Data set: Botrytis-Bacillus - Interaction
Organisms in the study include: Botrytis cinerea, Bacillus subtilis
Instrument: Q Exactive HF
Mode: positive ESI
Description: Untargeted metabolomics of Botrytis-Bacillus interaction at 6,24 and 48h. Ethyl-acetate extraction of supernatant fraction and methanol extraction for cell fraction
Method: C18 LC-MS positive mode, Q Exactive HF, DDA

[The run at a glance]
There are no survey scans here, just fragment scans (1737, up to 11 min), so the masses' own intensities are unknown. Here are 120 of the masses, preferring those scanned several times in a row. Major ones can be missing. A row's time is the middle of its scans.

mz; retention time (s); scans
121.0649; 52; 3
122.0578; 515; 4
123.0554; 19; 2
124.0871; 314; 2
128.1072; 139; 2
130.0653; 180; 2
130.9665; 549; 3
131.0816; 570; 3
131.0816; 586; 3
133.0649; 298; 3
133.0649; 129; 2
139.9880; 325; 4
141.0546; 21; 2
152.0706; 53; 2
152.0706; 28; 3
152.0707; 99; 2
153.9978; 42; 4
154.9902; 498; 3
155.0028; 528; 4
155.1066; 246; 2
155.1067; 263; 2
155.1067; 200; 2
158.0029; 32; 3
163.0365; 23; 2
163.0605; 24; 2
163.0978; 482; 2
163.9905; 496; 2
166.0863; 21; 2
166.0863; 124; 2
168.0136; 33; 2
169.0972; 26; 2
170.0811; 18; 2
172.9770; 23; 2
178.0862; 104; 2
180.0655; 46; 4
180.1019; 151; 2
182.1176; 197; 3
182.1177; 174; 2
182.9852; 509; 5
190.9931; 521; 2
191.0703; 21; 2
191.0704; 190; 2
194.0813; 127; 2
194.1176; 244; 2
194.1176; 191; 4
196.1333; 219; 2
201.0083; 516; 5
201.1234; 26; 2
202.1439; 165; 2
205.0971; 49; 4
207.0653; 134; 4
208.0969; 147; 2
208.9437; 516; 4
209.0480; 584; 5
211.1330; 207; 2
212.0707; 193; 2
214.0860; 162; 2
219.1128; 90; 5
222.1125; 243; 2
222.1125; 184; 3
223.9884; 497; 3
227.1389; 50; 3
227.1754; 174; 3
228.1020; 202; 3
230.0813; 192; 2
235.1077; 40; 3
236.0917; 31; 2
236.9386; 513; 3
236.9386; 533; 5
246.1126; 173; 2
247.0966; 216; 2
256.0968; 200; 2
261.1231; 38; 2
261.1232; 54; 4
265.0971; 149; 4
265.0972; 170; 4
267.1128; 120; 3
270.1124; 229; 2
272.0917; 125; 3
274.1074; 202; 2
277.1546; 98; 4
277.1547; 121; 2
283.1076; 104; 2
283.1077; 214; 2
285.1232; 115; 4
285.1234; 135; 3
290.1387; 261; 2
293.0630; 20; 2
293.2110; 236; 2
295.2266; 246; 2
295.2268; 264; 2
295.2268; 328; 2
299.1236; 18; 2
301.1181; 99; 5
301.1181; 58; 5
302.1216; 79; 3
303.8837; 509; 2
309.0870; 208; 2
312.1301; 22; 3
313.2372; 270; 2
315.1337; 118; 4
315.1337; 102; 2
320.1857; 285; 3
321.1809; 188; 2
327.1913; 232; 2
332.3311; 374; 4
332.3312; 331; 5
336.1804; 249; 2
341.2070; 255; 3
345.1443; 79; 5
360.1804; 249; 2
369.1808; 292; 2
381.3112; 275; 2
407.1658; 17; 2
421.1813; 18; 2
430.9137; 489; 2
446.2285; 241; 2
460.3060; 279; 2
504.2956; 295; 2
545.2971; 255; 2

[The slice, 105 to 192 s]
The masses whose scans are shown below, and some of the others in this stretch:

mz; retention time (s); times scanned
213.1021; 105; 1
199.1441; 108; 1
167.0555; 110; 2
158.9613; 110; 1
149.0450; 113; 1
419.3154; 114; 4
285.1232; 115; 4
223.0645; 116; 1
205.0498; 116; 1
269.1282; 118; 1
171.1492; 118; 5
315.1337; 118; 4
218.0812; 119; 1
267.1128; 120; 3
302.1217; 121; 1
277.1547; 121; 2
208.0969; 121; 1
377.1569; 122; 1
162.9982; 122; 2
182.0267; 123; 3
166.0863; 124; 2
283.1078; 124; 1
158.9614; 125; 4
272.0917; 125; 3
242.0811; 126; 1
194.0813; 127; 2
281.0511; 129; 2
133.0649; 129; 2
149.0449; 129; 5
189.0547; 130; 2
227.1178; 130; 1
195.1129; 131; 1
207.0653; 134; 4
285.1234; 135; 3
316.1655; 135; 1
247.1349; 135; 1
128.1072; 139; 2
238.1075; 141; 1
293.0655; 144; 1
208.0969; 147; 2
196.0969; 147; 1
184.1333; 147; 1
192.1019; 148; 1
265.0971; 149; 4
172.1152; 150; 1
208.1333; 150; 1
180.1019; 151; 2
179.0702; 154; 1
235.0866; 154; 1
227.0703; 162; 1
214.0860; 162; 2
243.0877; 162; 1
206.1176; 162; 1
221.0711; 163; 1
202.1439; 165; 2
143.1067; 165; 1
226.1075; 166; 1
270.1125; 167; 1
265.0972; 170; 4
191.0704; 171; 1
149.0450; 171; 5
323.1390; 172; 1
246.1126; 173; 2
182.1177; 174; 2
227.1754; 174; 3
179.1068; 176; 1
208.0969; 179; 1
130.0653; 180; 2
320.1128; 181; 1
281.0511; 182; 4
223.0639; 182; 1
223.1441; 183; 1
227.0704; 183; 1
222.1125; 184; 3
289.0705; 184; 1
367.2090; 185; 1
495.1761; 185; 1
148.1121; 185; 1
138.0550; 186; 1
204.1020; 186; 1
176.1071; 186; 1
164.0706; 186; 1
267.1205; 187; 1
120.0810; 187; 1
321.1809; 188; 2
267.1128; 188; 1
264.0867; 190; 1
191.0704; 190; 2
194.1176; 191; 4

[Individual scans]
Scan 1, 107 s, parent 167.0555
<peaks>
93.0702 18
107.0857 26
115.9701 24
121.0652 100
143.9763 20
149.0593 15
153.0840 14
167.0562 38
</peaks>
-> Reads as inorganic or metal-containing ion. This scan alone may not settle the call. (p = 0.78)

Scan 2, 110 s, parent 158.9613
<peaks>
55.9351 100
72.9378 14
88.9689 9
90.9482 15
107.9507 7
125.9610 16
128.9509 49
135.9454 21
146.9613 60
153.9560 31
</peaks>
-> Reads as salt cluster ion. (p = 0.80)

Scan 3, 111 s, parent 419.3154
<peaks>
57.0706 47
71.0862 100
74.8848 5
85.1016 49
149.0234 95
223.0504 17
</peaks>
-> C26H43O4+; most likely C26H42O4 as [M+H]+. No structure assigned. (p = 0.98). Class: Benzene and substituted derivatives.
Assigned peaks:
- m/z 57.0706 C4H9+
- m/z 71.0862 C5H11+
- m/z 85.1016 C6H13+
- m/z 149.0234 C8H5O3+

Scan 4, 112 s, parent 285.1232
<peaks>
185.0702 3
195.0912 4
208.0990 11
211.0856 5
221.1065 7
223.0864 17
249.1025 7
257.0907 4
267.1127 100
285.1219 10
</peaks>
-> [M+H]+ of C16H16N2O3; a weak lead is Fusarindole D, O=C(CCC(O)CO)c1nccc2c1[nH]c1ccccc12 or something close to it. (p = 0.51). Class: Harmala alkaloids.
Possible structures for C16H16N2O3 [M+H]+ (probability):
- Fusarindole D, O=C(CCC(O)CO)c1nccc2c1[nH]c1ccccc12 (31%)
- Fusarindole E, O=C(c1nccc2c1[nH]c1ccccc12)C(O)CCCO (8%)
- CC(O)C(O)CC(=O)c1nccc2c1[nH]c1ccccc12 (in silico) (3%)
- other (58%)
Assigned peaks:
- m/z 208.0990 C14H12N2+•
- m/z 223.0864 C14H11N2O+ loss of C2H6O2
- m/z 249.1025 C16H13N2O+ loss of 2 H2O
- m/z 267.1127 C16H15N2O2+ loss of H2O
- m/z 285.1219 C16H17N2O3+ (precursor)

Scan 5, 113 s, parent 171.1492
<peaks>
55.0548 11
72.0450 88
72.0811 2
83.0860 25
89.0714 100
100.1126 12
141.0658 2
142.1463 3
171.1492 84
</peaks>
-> C9H19N2O+; most likely C9H18N2O as [M+H]+. No structure assigned. (p = 0.90).
Possible structures for C9H18N2O [M+H]+ (probability):
- 3-Cyclohexyl-1,1-dimethylurea, CN(C)C(=O)NC1CCCCC1 (28%)
- other (72%)
Assigned peaks:
- m/z 55.0548 C4H7+
- m/z 72.0450 C3H6NO+ loss of C6H13N
- m/z 83.0860 C6H11+ loss of C3H8N2O
- m/z 89.0714 C3H9N2O+ loss of C6H10
- m/z 100.1126 C6H14N+ loss of C3H5NO
- m/z 171.1492 C9H19N2O+ (precursor)

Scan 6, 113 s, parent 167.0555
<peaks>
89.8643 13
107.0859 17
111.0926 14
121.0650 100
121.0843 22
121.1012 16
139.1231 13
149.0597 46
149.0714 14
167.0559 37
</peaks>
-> Reads as inorganic or metal-containing ion. This scan alone may not settle the call. (p = 0.78)

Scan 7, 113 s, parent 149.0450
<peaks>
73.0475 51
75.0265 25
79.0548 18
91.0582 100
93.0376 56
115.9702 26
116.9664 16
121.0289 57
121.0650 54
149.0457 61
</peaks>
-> By mass alone: 79.0548 C6H7+.

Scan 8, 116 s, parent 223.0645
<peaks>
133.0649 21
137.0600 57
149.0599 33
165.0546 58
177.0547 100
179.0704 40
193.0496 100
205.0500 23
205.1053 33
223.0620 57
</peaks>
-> Probably not a sample metabolite as such: calcium adduct ion, CaC10H15O3+. (p = 0.51)

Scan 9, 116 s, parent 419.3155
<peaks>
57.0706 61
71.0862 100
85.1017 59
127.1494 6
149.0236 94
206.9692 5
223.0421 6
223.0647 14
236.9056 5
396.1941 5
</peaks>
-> C26H43O4+; most likely C26H42O4 as [M+H]+. No structure assigned. (p = 0.97). Class: Benzene and substituted derivatives.
Assigned peaks:
- m/z 57.0706 C4H9+
- m/z 71.0862 C5H11+
- m/z 85.1017 C6H13+
- m/z 127.1494 C9H19+
- m/z 149.0236 C8H5O3+

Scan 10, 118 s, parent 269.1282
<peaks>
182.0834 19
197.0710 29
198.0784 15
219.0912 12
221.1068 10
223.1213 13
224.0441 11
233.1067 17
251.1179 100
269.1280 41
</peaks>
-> [M+H]+ of C16H16N2O2; a weak lead is 5-(9H-pyrido[3,4-b]indol-1-yl)pent-2-ene-1,5-diol, OCC=CCC(O)c1nccc2c1[nH]c1ccccc12 or something close to it. (p = 0.51). Class: Harmala alkaloids.
Possible structures for C16H16N2O2 [M+H]+ (probability):
- 5-(9H-pyrido[3,4-b]indol-1-yl)pent-2-ene-1,5-diol, OCC=CCC(O)c1nccc2c1[nH]c1ccccc12 (34%)
- C=C(CO)CC(O)c1nccc2c1[nH]c1ccccc12 (in silico) (5%)
- [(2R,5S)-5-(9H-pyrido[3,4-b]indol-1-yl)oxolan-2-yl]methanol, OCC1CCC(c2nccc3c2[nH]c2ccccc23)O1 (4%)
- other (57%)
Assigned peaks:
- m/z 182.0834 C12H10N2+•
- m/z 197.0710 C12H9N2O+ loss of C4H8O
- m/z 198.0784 C12H10N2O+•
- m/z 219.0912 C15H11N2+
- m/z 221.1068 C15H13N2+ loss of CH4O2
- m/z 251.1179 C16H15N2O+ loss of H2O
- m/z 269.1280 C16H17N2O2+ (precursor)

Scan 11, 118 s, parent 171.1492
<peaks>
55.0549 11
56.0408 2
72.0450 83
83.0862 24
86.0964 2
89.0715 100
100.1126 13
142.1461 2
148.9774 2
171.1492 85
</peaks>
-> C9H19N2O+; most likely C9H18N2O as [M+H]+. No structure assigned. (p = 0.90).
Possible structures for C9H18N2O [M+H]+ (probability):
- 3-Cyclohexyl-1,1-dimethylurea, CN(C)C(=O)NC1CCCCC1 (28%)
- other (72%)
Assigned peaks:
- m/z 55.0549 C4H7+
- m/z 72.0450 C3H6NO+ loss of C6H13N
- m/z 83.0862 C6H11+ loss of C3H8N2O
- m/z 89.0715 C3H9N2O+ loss of C6H10
- m/z 100.1126 C6H14N+ loss of C3H5NO
- m/z 171.1492 C9H19N2O+ (precursor)

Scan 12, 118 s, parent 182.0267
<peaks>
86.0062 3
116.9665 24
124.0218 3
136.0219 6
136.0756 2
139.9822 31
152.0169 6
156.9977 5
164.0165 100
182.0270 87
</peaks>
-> C8H8NO2S+; most likely C8H7NO2S as [M+H]+. No structure assigned. (p = 0.89).
Possible structures for C8H7NO2S [M+H]+ (probability):
- OCc1ccc(-c2nccs2)o1 (in silico) (21%)
- other (79%)
Assigned peaks:
- m/z 136.0219 C7H6NS+ loss of CH2O2
- m/z 152.0169 C7H6NOS+ loss of CH2O
- m/z 164.0165 C8H6NOS+ loss of H2O
- m/z 182.0270 C8H8NO2S+ (precursor)

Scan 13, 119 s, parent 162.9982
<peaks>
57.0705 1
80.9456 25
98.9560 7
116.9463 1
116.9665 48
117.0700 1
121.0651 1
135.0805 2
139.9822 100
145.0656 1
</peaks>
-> Reads as inorganic or metal-containing ion. (p = 0.80)

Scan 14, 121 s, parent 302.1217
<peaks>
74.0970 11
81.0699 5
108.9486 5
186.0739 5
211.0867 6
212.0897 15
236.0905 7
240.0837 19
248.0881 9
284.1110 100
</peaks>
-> Ion formula C16H17N2O4+; adduct and structure open. What was isolated is the M+1 isotope of that ion.

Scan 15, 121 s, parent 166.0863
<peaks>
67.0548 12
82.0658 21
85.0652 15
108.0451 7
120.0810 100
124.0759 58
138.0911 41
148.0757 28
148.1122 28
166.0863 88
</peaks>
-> C9H12NO2+; most likely C9H11NO2 as [M+H]+. No structure assigned. (p = 0.73).
Assigned peaks:
- m/z 67.0548 C5H7+ loss of C4H5NO2
- m/z 82.0658 C5H8N+ loss of C4H4O2
- m/z 85.0652 C5H9O+ loss of C4H3NO
- m/z 108.0451 C6H6NO+ loss of C3H6O
- m/z 120.0810 C8H10N+ loss of CH2O2
- m/z 124.0759 C7H10NO+ loss of C2H2O
- m/z 138.0911 C8H12NO+ loss of CO
- m/z 148.0757 C9H10NO+ loss of H2O
- m/z 166.0863 C9H12NO2+ (precursor)

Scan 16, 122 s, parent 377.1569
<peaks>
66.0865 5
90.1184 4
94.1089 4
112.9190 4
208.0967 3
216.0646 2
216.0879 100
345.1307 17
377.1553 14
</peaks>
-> Ion formula probably C16H21N6O5+. (p = 0.54).
Assigned peaks:
- m/z 345.1307 C15H17N6O4+ loss of CH4O
- m/z 377.1553 C16H21N6O5+ (precursor)

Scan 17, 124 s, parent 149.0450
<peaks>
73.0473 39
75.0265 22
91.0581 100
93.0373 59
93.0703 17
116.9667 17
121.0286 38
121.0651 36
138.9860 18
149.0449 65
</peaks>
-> Unassigned.

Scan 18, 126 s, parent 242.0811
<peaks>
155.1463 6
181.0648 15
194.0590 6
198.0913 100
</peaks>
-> C14H12NO3+; most likely C14H11NO3 as [M+H]+. No structure assigned. (p = 0.87).
Possible structures for C14H11NO3 [M+H]+ (probability):
- 2,4-Dimethyl-furo[3,2-c]quinoline-8-carboxylic acid, Cc1cc2c(C)nc3ccc(C(=O)O)cc3c2o1 (8%)
- O=C1C=C2N(C(=O)O)CC3CC23c2ccccc21 (4%)
- other (88%)
Assigned peaks:
- m/z 181.0648 C13H9O+ loss of CH3NO2
- m/z 198.0913 C13H12NO+ loss of CO2

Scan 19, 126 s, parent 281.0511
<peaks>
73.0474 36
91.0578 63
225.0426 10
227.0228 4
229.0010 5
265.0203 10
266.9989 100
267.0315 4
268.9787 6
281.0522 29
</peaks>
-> Reads as siloxane background ion. (p = 0.95)

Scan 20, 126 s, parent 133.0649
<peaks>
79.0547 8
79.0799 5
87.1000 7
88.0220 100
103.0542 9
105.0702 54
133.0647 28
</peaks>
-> Ion formula C9H9O+; adduct and structure open. Some main peaks are unassigned, so the spectrum may be mixed.

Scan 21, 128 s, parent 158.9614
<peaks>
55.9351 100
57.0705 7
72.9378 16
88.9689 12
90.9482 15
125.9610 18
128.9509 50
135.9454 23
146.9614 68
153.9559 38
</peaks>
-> Reads as salt cluster ion. (p = 0.80)

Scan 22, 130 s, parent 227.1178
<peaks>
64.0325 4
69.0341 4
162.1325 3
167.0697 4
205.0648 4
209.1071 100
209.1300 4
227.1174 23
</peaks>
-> Ion formula C14H15N2O+; adduct and structure open. (p = 1.00).
Assigned peaks:
- m/z 69.0341 C4H5O+
- m/z 209.1071 C14H13N2+ loss of H2O
- m/z 227.1174 C14H15N2O+ (precursor)

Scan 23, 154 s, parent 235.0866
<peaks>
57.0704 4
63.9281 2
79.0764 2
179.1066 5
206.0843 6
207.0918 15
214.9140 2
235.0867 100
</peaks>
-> Ion formula C15H11N2O+; adduct and structure open. (p = 1.00).
Assigned peaks:
- m/z 206.0843 C14H10N2+•
- m/z 207.0918 C14H11N2+ loss of CO
- m/z 235.0867 C15H11N2O+ (precursor)

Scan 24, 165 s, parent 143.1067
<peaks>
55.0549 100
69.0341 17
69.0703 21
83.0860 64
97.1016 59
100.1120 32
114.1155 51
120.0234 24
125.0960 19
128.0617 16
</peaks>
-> C8H15O2+; most likely C8H14O2 as [M+H]+. No structure assigned. (p = 0.91).
Possible structures for C8H14O2 [M+H]+ (probability):
- CCCC1CCCC(=O)O1 (28%)
- 3-Hexenyl acetate, CCC=CCCOC(C)=O (7%)
- gamma-Octanolactone, CCCCC1CCC(=O)O1 (3%)
- other (62%)
Assigned peaks:
- m/z 55.0549 C4H7+ loss of C4H8O2
- m/z 69.0341 C4H5O+ loss of C4H10O
- m/z 69.0703 C5H9+ loss of C3H6O2
- m/z 83.0860 C6H11+ loss of C2H4O2
- m/z 97.1016 C7H13+ loss of CH2O2
- m/z 125.0960 C8H13O+ loss of H2O

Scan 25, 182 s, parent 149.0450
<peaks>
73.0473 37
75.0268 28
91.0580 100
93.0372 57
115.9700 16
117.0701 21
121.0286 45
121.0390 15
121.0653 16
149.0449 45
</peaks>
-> Unknown.

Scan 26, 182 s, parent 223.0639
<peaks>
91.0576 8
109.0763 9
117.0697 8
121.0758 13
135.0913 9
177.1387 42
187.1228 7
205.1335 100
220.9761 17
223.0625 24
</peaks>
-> Reads as siloxane background ion. This scan alone may not settle the call. (p = 0.93)

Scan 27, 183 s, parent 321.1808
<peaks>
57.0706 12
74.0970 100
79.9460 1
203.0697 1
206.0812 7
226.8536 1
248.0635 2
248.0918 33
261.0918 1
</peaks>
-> C17H25N2O4+; most likely C17H24N2O4 as [M+H]+. No structure assigned. (p = 0.84).
Assigned peaks:
- m/z 57.0706 C4H9+
- m/z 74.0970 C4H12N+
- m/z 206.0812 C11H12NO3+
- m/z 248.0918 C13H14NO4+ loss of C4H11N

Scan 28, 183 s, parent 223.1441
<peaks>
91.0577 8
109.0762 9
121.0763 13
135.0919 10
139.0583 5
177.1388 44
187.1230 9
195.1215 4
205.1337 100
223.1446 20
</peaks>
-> Ion formula C12H19N2O2+; adduct and structure open. Another ion of the same compound would help confirm this. (p = 0.97).
Assigned peaks:
- m/z 109.0762 C6H9N2+
- m/z 121.0763 C7H9N2+
- m/z 135.0919 C8H11N2+ loss of C4H8O2
- m/z 177.1388 C11H17N2+ loss of CH2O2
- m/z 187.1230 C12H15N2+ loss of 2 H2O
- m/z 205.1337 C12H17N2O+ loss of H2O
- m/z 223.1446 C12H19N2O2+ (precursor)

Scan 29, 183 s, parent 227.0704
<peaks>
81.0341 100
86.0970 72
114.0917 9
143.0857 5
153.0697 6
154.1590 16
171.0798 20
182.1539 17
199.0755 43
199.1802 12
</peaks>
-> Mass differences fit CO to 199.0755. By mass alone: 86.0970 C5H12N+, 81.0341 C5H5O+.

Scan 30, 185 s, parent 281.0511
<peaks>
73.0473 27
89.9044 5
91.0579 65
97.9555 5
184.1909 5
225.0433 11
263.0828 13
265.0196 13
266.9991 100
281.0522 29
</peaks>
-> Reads as siloxane background ion. (p = 0.95)

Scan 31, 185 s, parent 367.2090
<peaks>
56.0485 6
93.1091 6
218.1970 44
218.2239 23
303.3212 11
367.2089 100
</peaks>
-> Ion formula probably C18H32NaO6+. Another ion of the same compound would help confirm this.

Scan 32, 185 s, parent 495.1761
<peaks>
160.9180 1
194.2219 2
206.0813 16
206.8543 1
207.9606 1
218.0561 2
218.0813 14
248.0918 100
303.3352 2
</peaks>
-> Possibly a dimer of the ion at 248.0918. Candidate ion formulas, none certain: C26H27N2O8+, score 0.56. The first would be C26H26N2O8 as [M+H]+. If C26H27N2O8+: peaks explained: 248.0918 C13H14NO4+, 218.0813 C12H12NO3+, 206.0813 C11H12NO3+.

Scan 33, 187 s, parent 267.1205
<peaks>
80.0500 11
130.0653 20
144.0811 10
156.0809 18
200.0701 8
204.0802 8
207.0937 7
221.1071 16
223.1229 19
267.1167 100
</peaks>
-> Probably not a sample metabolite as such: calcium adduct ion, CaC12H23N2S+. (p = 0.52)

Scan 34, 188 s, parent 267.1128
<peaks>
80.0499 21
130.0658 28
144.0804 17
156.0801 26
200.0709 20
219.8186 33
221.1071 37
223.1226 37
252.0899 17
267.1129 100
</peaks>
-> C16H15N2O2+; most likely C16H14N2O2 as [M+H]+. No structure assigned. (p = 0.86).
Possible structures for C16H14N2O2 [M+H]+ (probability):
- O=C(O)C1Cc2c([nH]c3ccccc23)C2C=CC=CN12 (in silico) (13%)
- other (87%)
Assigned peaks:
- m/z 80.0499 C5H6N+
- m/z 130.0658 C9H8N+
- m/z 144.0804 C10H10N+
- m/z 156.0801 C11H10N+
- m/z 200.0709 C12H10NO2+ loss of C4H5N
- m/z 221.1071 C15H13N2+ loss of CH2O2
- m/z 223.1226 C15H15N2+ loss of CO2
- m/z 252.0899 C15H12N2O2+•
- m/z 267.1129 C16H15N2O2+ (precursor)

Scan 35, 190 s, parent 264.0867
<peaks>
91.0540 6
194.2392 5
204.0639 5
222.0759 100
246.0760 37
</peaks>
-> C13H14NO5+; most likely C13H13NO5 as [M+H]+. No structure assigned. (p = 0.76).
Assigned peaks:
- m/z 91.0540 C7H7+
- m/z 222.0759 C11H12NO4+ loss of C2H2O
- m/z 246.0760 C13H12NO4+ loss of H2O

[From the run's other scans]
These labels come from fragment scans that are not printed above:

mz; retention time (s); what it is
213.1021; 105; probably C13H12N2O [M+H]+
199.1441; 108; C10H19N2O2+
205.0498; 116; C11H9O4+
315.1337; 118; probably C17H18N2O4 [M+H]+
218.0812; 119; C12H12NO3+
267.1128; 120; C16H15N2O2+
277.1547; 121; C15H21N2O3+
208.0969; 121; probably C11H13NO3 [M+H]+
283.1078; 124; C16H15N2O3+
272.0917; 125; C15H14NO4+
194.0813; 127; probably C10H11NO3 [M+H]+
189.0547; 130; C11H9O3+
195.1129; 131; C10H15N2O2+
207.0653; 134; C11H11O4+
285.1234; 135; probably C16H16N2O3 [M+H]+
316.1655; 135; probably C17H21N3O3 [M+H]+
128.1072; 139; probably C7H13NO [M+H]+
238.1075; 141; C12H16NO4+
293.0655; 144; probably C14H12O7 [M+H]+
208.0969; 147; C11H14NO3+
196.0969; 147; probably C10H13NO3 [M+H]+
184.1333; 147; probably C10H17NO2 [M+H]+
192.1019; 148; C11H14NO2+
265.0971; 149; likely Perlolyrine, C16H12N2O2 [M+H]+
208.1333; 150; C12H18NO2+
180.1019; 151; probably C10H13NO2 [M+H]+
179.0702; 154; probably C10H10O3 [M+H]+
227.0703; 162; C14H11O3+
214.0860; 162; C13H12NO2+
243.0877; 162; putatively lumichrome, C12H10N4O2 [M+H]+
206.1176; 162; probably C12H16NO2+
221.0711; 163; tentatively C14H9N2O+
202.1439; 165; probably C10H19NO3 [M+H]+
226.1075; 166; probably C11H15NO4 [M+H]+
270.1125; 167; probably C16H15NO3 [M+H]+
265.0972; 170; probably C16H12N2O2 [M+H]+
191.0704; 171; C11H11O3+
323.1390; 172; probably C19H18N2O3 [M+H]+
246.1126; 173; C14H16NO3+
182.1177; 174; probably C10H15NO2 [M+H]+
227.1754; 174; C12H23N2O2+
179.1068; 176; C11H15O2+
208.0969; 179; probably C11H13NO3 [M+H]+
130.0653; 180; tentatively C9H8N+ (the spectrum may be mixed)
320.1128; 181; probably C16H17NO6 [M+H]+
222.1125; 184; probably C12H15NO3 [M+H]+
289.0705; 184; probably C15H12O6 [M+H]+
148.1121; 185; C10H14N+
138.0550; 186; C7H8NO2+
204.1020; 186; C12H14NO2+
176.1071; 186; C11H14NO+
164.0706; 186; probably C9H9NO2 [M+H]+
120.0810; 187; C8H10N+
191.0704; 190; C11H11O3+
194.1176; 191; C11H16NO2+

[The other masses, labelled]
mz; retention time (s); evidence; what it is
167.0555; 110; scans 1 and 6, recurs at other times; probably an inorganic or metal-containing ion (perhaps background, or a peak's tail)
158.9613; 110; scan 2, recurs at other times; probably a salt cluster ion (perhaps background, or a peak's tail)
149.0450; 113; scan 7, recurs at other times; unknown (perhaps background, or a peak's tail)
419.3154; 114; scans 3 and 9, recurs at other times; probably C26H42O4 [M+H]+ (perhaps background, or a peak's tail)
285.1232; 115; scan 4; tentatively Fusarindole D or an isomer, C16H16N2O3 [M+H]+
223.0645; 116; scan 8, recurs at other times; probably a calcium adduct ion (perhaps background, or a peak's tail)
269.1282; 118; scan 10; tentatively 5-(9H-pyrido[3,4-b]indol-1-yl)pent-2-ene-1,5-diol or an isomer, C16H16N2O2 [M+H]+
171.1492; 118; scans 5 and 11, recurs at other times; probably C9H18N2O [M+H]+ (perhaps background, or a peak's tail)
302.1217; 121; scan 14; perhaps an isotope peak of C16H17N2O4+
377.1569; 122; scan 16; tentatively C16H21N6O5+
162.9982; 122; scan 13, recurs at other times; probably an inorganic or metal-containing ion (perhaps background, or a peak's tail)
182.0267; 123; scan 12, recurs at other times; probably C8H7NO2S [M+H]+ (perhaps background, or a peak's tail)
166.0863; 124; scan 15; probably C9H11NO2 [M+H]+
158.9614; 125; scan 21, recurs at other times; probably a salt cluster ion (perhaps background, or a peak's tail)
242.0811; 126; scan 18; probably C14H11NO3 [M+H]+
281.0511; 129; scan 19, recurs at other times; probably a siloxane background ion (perhaps background, or a peak's tail)
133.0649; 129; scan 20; probably C9H9O+ (the spectrum may be mixed)
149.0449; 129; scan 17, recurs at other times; unknown (perhaps background, or a peak's tail)
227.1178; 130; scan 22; C14H15N2O+
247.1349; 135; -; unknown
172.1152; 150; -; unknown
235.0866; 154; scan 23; C15H11N2O+
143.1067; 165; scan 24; probably C8H14O2 [M+H]+
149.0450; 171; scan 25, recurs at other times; unknown (perhaps background, or a peak's tail)
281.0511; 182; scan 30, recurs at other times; probably a siloxane background ion (perhaps background, or a peak's tail)
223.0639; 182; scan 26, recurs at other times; probably a siloxane background ion (perhaps background, or a peak's tail)
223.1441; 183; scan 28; probably C12H19N2O2+
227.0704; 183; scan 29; unknown
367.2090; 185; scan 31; tentatively C18H32NaO6+
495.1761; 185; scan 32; unknown
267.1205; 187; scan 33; probably a calcium adduct ion
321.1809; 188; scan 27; probably C17H24N2O4 [M+H]+
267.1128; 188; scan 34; probably C16H14N2O2 [M+H]+
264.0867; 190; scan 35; probably C13H13NO5 [M+H]+